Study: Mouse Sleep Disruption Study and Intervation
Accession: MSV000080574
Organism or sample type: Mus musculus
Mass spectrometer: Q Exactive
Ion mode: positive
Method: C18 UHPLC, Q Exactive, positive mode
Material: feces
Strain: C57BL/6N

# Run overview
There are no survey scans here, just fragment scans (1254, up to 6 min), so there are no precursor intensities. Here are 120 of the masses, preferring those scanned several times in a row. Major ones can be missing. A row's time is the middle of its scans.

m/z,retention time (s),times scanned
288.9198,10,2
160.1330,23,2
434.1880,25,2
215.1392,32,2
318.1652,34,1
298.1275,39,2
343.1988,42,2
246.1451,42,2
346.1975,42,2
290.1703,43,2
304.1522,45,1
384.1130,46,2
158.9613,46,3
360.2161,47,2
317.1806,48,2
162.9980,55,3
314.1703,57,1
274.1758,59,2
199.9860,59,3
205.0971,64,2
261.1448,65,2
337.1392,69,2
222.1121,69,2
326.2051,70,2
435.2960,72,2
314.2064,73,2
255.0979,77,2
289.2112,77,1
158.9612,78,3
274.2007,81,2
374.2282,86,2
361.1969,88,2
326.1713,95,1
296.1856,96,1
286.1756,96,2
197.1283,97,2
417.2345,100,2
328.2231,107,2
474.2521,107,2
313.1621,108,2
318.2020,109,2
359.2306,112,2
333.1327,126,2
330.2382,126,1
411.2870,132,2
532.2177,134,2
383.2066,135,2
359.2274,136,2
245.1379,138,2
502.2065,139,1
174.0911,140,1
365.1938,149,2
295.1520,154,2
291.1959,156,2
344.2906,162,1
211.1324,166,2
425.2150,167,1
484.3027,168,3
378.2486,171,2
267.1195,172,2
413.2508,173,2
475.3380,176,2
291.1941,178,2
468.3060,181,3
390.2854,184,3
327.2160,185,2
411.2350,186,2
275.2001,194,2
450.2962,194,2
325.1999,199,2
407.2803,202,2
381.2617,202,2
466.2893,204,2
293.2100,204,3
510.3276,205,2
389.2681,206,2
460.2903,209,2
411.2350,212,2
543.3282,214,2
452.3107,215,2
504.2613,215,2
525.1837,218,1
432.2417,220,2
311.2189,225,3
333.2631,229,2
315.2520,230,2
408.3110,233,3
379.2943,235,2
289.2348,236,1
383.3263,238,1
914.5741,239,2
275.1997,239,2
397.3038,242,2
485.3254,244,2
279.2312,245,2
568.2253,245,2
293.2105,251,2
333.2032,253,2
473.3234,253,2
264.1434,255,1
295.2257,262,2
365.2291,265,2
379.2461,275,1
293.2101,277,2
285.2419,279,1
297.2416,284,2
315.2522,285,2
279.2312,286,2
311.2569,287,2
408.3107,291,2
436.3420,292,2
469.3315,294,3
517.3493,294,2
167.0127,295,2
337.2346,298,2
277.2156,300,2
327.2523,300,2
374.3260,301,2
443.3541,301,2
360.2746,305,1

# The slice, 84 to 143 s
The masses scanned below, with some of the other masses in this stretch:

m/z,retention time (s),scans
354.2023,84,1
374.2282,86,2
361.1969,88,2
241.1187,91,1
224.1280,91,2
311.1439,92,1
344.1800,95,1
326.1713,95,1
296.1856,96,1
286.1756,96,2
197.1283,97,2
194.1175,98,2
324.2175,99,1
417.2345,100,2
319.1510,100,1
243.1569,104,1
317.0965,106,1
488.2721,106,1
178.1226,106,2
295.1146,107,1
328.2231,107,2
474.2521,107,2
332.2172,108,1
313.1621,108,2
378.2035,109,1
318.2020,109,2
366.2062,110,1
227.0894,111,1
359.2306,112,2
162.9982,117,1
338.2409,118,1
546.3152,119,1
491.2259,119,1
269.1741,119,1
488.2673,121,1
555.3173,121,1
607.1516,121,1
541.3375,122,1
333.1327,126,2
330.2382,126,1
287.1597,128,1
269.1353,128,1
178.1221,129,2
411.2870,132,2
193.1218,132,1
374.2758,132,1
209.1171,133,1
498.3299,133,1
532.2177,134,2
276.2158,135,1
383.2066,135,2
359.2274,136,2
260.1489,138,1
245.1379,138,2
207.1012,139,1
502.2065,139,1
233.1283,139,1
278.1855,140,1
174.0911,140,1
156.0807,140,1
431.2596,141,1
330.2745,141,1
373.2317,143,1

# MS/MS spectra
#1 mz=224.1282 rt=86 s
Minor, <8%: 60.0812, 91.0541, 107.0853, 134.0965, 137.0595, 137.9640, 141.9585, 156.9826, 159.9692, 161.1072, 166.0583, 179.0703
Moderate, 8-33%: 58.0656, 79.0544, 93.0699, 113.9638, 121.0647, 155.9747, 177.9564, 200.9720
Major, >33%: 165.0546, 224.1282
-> Assigned ions: 165.0546 C9H9O3+, 121.0647 C8H9O+, 93.0699 C7H9+, 58.0656 C3H8N+. Composition C12H18NO3+; not identified further. Confidence 1.00.

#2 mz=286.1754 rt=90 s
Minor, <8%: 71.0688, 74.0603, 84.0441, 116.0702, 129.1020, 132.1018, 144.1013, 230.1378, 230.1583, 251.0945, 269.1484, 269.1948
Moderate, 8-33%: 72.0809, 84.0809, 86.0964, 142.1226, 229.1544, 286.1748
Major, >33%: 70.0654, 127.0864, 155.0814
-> Fragments: 155.0814 C7H11N2O2+, 127.0864 C6H11N2O+, 86.0964 C5H12N+, 70.0654 C4H8N+. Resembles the [M+H]+ spectrum of diprotin A (CCC(C)C(N)C(=O)N1CCCC1C(=O)NC(C(=O)O)C(C)CC, m/z 342.2387); the precursor differs by -C4H8. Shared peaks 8, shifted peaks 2. So [M+H]+ of C13H23N3O4. The formula is firmer than the structure.

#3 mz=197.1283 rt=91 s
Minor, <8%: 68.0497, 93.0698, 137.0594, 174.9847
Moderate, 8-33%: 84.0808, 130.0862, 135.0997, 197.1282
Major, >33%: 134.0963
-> Assigned product ions: 134.0963 C9H12N+, 130.0862 C6H12NO2+, 84.0808 C5H10N+. Composition C10H17N2O2+; not identified further. Confidence 0.99. Class: Carboxylic acids and derivatives.

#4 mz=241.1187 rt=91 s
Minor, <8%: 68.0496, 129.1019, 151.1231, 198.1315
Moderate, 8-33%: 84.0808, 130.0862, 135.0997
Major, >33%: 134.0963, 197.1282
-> Assigned ions: 197.1282 C10H17N2O2+, 134.0963 C9H12N+. Likely formula C11H16N2O4 ([M+H]+, ion C11H17N2O4+). Confidence 0.91. Class: Carboxylic acids and derivatives.
Possible structures for C11H16N2O4 [M+H]+ (probability):
NC(CCCCn1cccc1C(=O)O)C(=O)O (in silico) 0.12
other 0.88

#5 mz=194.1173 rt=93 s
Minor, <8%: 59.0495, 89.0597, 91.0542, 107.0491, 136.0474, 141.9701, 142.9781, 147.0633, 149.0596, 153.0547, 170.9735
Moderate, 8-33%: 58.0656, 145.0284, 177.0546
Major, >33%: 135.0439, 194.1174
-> Fragment formulas: 149.0596 C9H9O2+, 135.0439 C8H7O2+, 59.0495 C3H7O+, 58.0656 C3H8N+. Composition C11H16NO2+; not identified further. Confidence 1.00.
Possible structures for C11H16NO2 [M]+ (probability):
(4-carboxyphenyl)methyl-trimethylazanium, C[N+](C)(C)Cc1ccc(C(=O)O)cc1 0.15
other 0.85

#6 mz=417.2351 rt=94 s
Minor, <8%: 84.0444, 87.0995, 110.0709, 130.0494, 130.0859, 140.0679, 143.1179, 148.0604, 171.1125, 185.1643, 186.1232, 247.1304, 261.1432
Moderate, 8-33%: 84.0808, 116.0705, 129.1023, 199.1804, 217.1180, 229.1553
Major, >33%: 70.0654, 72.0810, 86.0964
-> Assigned product ions: 199.1804 C11H23N2O+, 129.1023 C6H13N2O+, 86.0964 C5H12N+, 84.0808 C5H10N+, 72.0810 C4H10N+, 70.0654 C4H8N+. Likely formula C18H32N4O7 ([M+H]+, ion C18H33N4O7+). Confidence 0.96. Class: Polypeptides.

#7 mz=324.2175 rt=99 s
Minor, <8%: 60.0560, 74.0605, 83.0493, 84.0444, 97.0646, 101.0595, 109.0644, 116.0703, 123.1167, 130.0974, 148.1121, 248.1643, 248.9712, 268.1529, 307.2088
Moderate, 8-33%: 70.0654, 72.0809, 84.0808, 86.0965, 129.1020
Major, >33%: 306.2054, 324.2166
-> Peaks explained: 306.2054 C18H28NO3+, 86.0965 C5H12N+, 84.0808 C5H10N+. Composition C18H30NO4+; not identified further. Confidence 0.98.

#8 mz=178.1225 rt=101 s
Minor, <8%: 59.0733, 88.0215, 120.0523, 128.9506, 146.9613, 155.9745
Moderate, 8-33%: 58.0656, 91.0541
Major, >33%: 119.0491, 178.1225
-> Fragments: 119.0491 C8H7O+, 58.0656 C3H8N+. Composition C11H16NO+; not identified further. Confidence 1.00. Class: Benzene and substituted derivatives.
Possible structures for C11H16NO [M]+ (probability):
(3-formylphenyl)methyl-trimethylazanium, C[N+](C)(C)Cc1cccc(C=O)c1 0.34
(2-formylphenyl)methyl-trimethylazanium, C[N+](C)(C)Cc1ccccc1C=O 0.27
trimethyl(phenacyl)azanium, C[N+](C)(C)CC(=O)c1ccccc1 0.16
(4-formylphenyl)methyl-trimethylazanium, C[N+](C)(C)Cc1ccc(C=O)cc1 0.04
other 0.19

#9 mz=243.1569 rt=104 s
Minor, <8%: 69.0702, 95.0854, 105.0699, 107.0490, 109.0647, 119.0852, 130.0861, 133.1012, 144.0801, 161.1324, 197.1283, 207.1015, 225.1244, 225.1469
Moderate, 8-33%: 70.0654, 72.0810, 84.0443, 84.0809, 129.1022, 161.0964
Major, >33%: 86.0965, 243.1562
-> Fragments with one fitting formula: 86.0965 C5H12N+, 84.0809 C5H10N+, 72.0810 C4H10N+, 70.0654 C4H8N+. Often a marker: 86.0965 (leucine or isoleucine immonium), 84.0809 (lysine or pipecolate immonium), 70.0654 (proline immonium); isomers are possible. Formula: undetermined. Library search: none.

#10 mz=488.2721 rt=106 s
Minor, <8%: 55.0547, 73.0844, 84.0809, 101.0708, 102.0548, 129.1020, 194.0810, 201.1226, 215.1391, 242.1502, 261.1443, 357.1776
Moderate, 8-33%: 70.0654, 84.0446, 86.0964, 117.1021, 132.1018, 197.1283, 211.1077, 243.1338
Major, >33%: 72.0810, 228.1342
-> Fragment formulas: 228.1342 C10H18N3O3+, 117.1021 C5H13N2O+, 72.0810 C4H10N+. Likely formula C21H37N5O8 ([M+H]+, ion C21H38N5O8+). Confidence 0.91.
Possible structures for C21H37N5O8 [M+H]+ (probability):
CC(C)CC(NC(=O)C(CCC(=O)O)NC(=O)C(CCC(N)=O)NC(=O)C(N)C(C)C)C(=O)O (in silico) 0.09
CCC(C)C(NC(=O)C(CCC(=O)O)NC(=O)C(CCC(N)=O)NC(=O)C(N)C(C)C)C(=O)O (in silico) 0.04
other 0.87

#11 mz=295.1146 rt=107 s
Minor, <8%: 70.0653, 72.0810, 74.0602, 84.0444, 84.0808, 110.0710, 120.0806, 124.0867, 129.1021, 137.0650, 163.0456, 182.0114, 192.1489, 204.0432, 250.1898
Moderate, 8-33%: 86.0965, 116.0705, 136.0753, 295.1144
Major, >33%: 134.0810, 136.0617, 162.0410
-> Fragments: 162.0410 C6H4N5O+, 136.0617 C5H6N5+. Likely formula C11H14N6O4 ([M+H]+, ion C11H15N6O4+). Confidence 0.95.
Possible structures for C11H14N6O4 [M+H]+ (probability):
COC(=O)C(NC(=O)Nc1ncnc2nc[nH]c12)C(C)O (in silico) 0.21
other 0.79

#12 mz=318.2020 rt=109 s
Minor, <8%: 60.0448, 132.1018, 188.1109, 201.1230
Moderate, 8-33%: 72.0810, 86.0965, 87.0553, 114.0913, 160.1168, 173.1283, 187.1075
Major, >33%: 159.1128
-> Likely formula C14H27N3O5 ([M+H]+, ion C14H28N3O5+). Confidence 0.98. Class: Carboxylic acids and derivatives.
Possible structures for C14H27N3O5 [M+H]+ (probability):
Ser-Val-Leu, CC(C)CC(NC(=O)C(NC(=O)C(N)CO)C(C)C)C(=O)O 0.15
Ser-Val-Ile, CCC(C)C(NC(=O)C(NC(=O)C(N)CO)C(C)C)C(=O)O 0.12
other 0.73

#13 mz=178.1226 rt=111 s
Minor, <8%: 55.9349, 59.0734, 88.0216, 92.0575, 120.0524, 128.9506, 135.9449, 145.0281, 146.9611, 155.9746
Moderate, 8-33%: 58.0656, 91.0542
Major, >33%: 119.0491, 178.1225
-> Fragment formulas: 119.0491 C8H7O+, 91.0542 C7H7+, 58.0656 C3H8N+. Composition C11H16NO+; not identified further. Confidence 1.00. Class: Benzene and substituted derivatives.
Possible structures for C11H16NO [M]+ (probability):
(3-formylphenyl)methyl-trimethylazanium, C[N+](C)(C)Cc1cccc(C=O)c1 0.34
(2-formylphenyl)methyl-trimethylazanium, C[N+](C)(C)Cc1ccccc1C=O 0.27
trimethyl(phenacyl)azanium, C[N+](C)(C)CC(=O)c1ccccc1 0.16
(4-formylphenyl)methyl-trimethylazanium, C[N+](C)(C)Cc1ccc(C=O)cc1 0.04
other 0.19

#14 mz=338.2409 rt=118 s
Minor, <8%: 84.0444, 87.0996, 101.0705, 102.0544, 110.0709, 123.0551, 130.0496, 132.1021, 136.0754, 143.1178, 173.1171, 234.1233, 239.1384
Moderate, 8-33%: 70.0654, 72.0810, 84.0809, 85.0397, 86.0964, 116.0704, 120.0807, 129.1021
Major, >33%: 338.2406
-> Best ion formula, uncertain: C16H33N3NaO3+. Another ion of the same compound would help confirm this. Confidence 0.72.

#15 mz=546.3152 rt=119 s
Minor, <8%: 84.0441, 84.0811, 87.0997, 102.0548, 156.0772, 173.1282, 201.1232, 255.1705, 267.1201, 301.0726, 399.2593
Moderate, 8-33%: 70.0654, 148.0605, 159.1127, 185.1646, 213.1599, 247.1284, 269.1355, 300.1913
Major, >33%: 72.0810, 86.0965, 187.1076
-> Assigned product ions: 300.1913 C14H26N3O4+, 187.1076 C8H15N2O3+, 185.1646 C10H21N2O+, 159.1127 C7H15N2O2+, 86.0965 C5H12N+, 72.0810 C4H10N+. Likely formula C24H43N5O9 ([M+H]+, ion C24H44N5O9+). Confidence 0.93.

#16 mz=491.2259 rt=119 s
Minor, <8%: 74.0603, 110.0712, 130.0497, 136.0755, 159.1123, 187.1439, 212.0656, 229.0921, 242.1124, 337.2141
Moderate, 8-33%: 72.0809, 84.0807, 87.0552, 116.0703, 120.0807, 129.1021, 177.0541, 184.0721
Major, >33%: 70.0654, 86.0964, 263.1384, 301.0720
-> Assigned product ions: 263.1384 C14H19N2O3+, 70.0654 C4H8N+. Likely formula C22H30N6O7 ([M+H]+, ion C22H31N6O7+). Confidence 0.90. Class: Polypeptides.
Possible structures for C22H30N6O7 [M+H]+ (probability):
NC(=O)CC(N)C(=O)NC(CC(N)=O)C(=O)N1CCCC1C(=O)NC(Cc1ccccc1)C(=O)O (in silico) 0.21
other 0.79

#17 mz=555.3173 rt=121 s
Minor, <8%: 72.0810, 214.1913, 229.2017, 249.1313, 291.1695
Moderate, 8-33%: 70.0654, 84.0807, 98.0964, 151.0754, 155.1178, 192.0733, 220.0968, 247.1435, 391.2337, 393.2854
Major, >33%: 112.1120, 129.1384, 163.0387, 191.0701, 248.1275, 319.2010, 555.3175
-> Fragment formulas: 248.1275 C14H18NO3+, 191.0701 C11H11O3+, 129.1384 C7H17N2+, 112.1120 C7H14N+. Likely formula C30H42N4O6 ([M+H]+, ion C30H43N4O6+). Confidence 0.95.

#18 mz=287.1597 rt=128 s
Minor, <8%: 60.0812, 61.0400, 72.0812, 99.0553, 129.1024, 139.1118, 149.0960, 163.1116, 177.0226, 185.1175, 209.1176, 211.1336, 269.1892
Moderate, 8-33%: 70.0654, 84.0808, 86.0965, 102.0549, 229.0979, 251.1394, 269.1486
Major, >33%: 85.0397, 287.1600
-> Peaks explained: 269.1486 C13H21N2O4+, 251.1394 C13H19N2O3+, 86.0965 C5H12N+, 85.0397 C3H5N2O+. Best ion formula, uncertain: C13H23N2O5+. Confidence 0.72.

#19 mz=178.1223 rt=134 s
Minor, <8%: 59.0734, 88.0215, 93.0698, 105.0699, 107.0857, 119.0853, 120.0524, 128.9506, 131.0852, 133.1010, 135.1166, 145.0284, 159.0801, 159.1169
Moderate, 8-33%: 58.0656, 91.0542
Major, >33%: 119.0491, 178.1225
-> Assigned ions: 133.1010 C10H13+, 119.0491 C8H7O+, 91.0542 C7H7+, 58.0656 C3H8N+. Composition C11H16NO+; not identified further. Confidence 1.00.
Possible structures for C11H16NO [M]+ (probability):
(3-formylphenyl)methyl-trimethylazanium, C[N+](C)(C)Cc1cccc(C=O)c1 0.08
(2-formylphenyl)methyl-trimethylazanium, C[N+](C)(C)Cc1ccccc1C=O 0.05
other 0.87

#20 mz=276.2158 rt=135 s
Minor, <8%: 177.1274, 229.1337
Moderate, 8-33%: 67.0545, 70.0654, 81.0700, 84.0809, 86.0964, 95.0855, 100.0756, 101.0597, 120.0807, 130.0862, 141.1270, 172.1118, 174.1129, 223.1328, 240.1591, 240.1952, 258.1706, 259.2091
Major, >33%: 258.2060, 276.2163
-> Neutral losses: H2O to 258.2060, 2 H2O to 240.1952. Best ion formula, uncertain: C14H30NO4+. Confidence 0.54.

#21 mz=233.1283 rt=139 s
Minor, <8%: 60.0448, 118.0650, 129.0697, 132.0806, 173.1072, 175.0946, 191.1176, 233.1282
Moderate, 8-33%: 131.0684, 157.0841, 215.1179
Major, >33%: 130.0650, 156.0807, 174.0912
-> Composition C13H17N2O2+; not identified further. Confidence 1.00. Class: Indoles and derivatives.

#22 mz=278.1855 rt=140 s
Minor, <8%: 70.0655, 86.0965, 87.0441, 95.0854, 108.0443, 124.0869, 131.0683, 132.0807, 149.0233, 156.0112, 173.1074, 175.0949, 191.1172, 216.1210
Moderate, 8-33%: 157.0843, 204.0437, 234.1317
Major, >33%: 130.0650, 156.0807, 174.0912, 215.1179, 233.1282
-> Neutral losses: C2H7N to 233.1282. Assigned product ions: 233.1282 C13H17N2O2+, 215.1179 C13H15N2O+, 174.0912 C11H12NO+, 130.0650 C9H8N+. Likely formula C15H20N2O2 ([M+NH4]+, ion C15H24N3O2+). Confidence 0.77. Class: Indoles and derivatives.
Possible structures for C15H20N2O2 [M+NH4]+ (probability):
N-[(2S)-1-hydroxy-3-(1H-indol-3-yl)propan-2-yl]butanamide, CCCC(=O)NC(CO)Cc1c[nH]c2ccccc12 0.26
CC(C)C(=O)NC(CO)Cc1c[nH]c2ccccc12 (in silico) 0.03
other 0.71

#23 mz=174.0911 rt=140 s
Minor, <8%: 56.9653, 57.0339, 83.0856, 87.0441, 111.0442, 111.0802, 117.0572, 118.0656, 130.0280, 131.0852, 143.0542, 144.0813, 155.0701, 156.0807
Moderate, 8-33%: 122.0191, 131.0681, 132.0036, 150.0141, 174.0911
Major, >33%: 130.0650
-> Assigned product ions: 130.0650 C9H8N+, 118.0656 C8H8N+. Composition C11H12NO+; not identified further. May be an in-source fragment. Confidence 0.98.

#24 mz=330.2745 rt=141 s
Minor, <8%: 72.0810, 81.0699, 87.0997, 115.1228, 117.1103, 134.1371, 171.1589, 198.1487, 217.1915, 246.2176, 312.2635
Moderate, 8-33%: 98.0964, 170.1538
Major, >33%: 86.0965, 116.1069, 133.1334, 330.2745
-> Fragment formulas: 133.1334 C6H17N2O+, 116.1069 C6H14NO+. Likely formula C17H35N3O3 ([M+H]+, ion C17H36N3O3+). Confidence 0.98.

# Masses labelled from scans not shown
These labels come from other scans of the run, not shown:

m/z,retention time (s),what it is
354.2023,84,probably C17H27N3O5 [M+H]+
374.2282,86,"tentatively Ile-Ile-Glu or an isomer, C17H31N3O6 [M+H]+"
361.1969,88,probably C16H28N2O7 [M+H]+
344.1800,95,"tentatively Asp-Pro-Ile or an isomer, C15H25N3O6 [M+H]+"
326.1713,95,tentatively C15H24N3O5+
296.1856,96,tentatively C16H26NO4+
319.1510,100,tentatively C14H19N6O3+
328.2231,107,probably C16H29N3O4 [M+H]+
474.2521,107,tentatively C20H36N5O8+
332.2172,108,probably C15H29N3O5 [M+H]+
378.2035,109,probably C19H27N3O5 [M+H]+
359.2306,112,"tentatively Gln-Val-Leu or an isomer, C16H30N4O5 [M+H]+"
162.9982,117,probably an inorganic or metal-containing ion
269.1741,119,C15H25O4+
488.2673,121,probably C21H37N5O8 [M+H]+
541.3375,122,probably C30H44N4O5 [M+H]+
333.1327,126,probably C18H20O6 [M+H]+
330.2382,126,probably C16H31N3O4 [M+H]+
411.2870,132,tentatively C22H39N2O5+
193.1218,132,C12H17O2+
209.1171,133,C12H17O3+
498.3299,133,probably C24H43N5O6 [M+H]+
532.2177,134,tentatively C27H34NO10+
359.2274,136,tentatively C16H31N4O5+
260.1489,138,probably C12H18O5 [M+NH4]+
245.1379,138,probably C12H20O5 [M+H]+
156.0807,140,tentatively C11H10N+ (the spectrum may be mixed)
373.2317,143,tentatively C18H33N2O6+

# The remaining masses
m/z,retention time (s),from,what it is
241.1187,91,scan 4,probably C11H16N2O4 [M+H]+
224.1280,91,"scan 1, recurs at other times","C12H18NO3+ (perhaps background, or a peak's tail)"
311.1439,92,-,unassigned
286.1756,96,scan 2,probably C13H23N3O4 [M+H]+
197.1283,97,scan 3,C10H17N2O2+
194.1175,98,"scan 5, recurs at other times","C11H16NO2+ (perhaps background, or a peak's tail)"
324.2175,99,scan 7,C18H30NO4+
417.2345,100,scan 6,probably C18H32N4O7 [M+H]+
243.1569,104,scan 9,unassigned
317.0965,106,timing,probably [M+Na]+ of the molecule that gives 295.1146 (C11H14N6O4)
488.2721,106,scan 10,probably C21H37N5O8 [M+H]+
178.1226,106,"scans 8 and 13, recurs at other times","C11H16NO+ (perhaps background, or a peak's tail)"
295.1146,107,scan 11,probably C11H14N6O4 [M+H]+
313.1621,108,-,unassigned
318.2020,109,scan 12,probably C14H27N3O5 [M+H]+
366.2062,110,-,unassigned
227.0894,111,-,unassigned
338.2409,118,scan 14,tentatively C16H33N3NaO3+
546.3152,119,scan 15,probably C24H43N5O9 [M+H]+
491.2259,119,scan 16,probably C22H30N6O7 [M+H]+
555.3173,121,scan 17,probably C30H42N4O6 [M+H]+
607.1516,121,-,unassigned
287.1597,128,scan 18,tentatively C13H23N2O5+
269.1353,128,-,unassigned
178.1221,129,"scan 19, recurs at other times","C11H16NO+ (perhaps background, or a peak's tail)"
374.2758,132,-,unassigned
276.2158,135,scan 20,tentatively C14H30NO4+
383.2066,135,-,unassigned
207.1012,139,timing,probably [M+H-2H2O]+ of the molecule that gives 260.1489 (C12H18O5)
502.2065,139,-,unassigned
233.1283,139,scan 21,C13H17N2O2+
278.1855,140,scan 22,probably C15H20N2O2 [M+NH4]+
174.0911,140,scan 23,C11H12NO+
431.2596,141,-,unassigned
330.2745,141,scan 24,probably C17H35N3O3 [M+H]+

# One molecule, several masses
- At 107 s, 2 masses probably come from one molecule, C11H14N6O4: 295.1146 [M+H]+ and 317.0965 [M+Na]+.
- At 138 s, 2 masses probably come from one molecule, C12H18O5: 260.1489 [M+NH4]+ and 207.1012 [M+H-2H2O]+.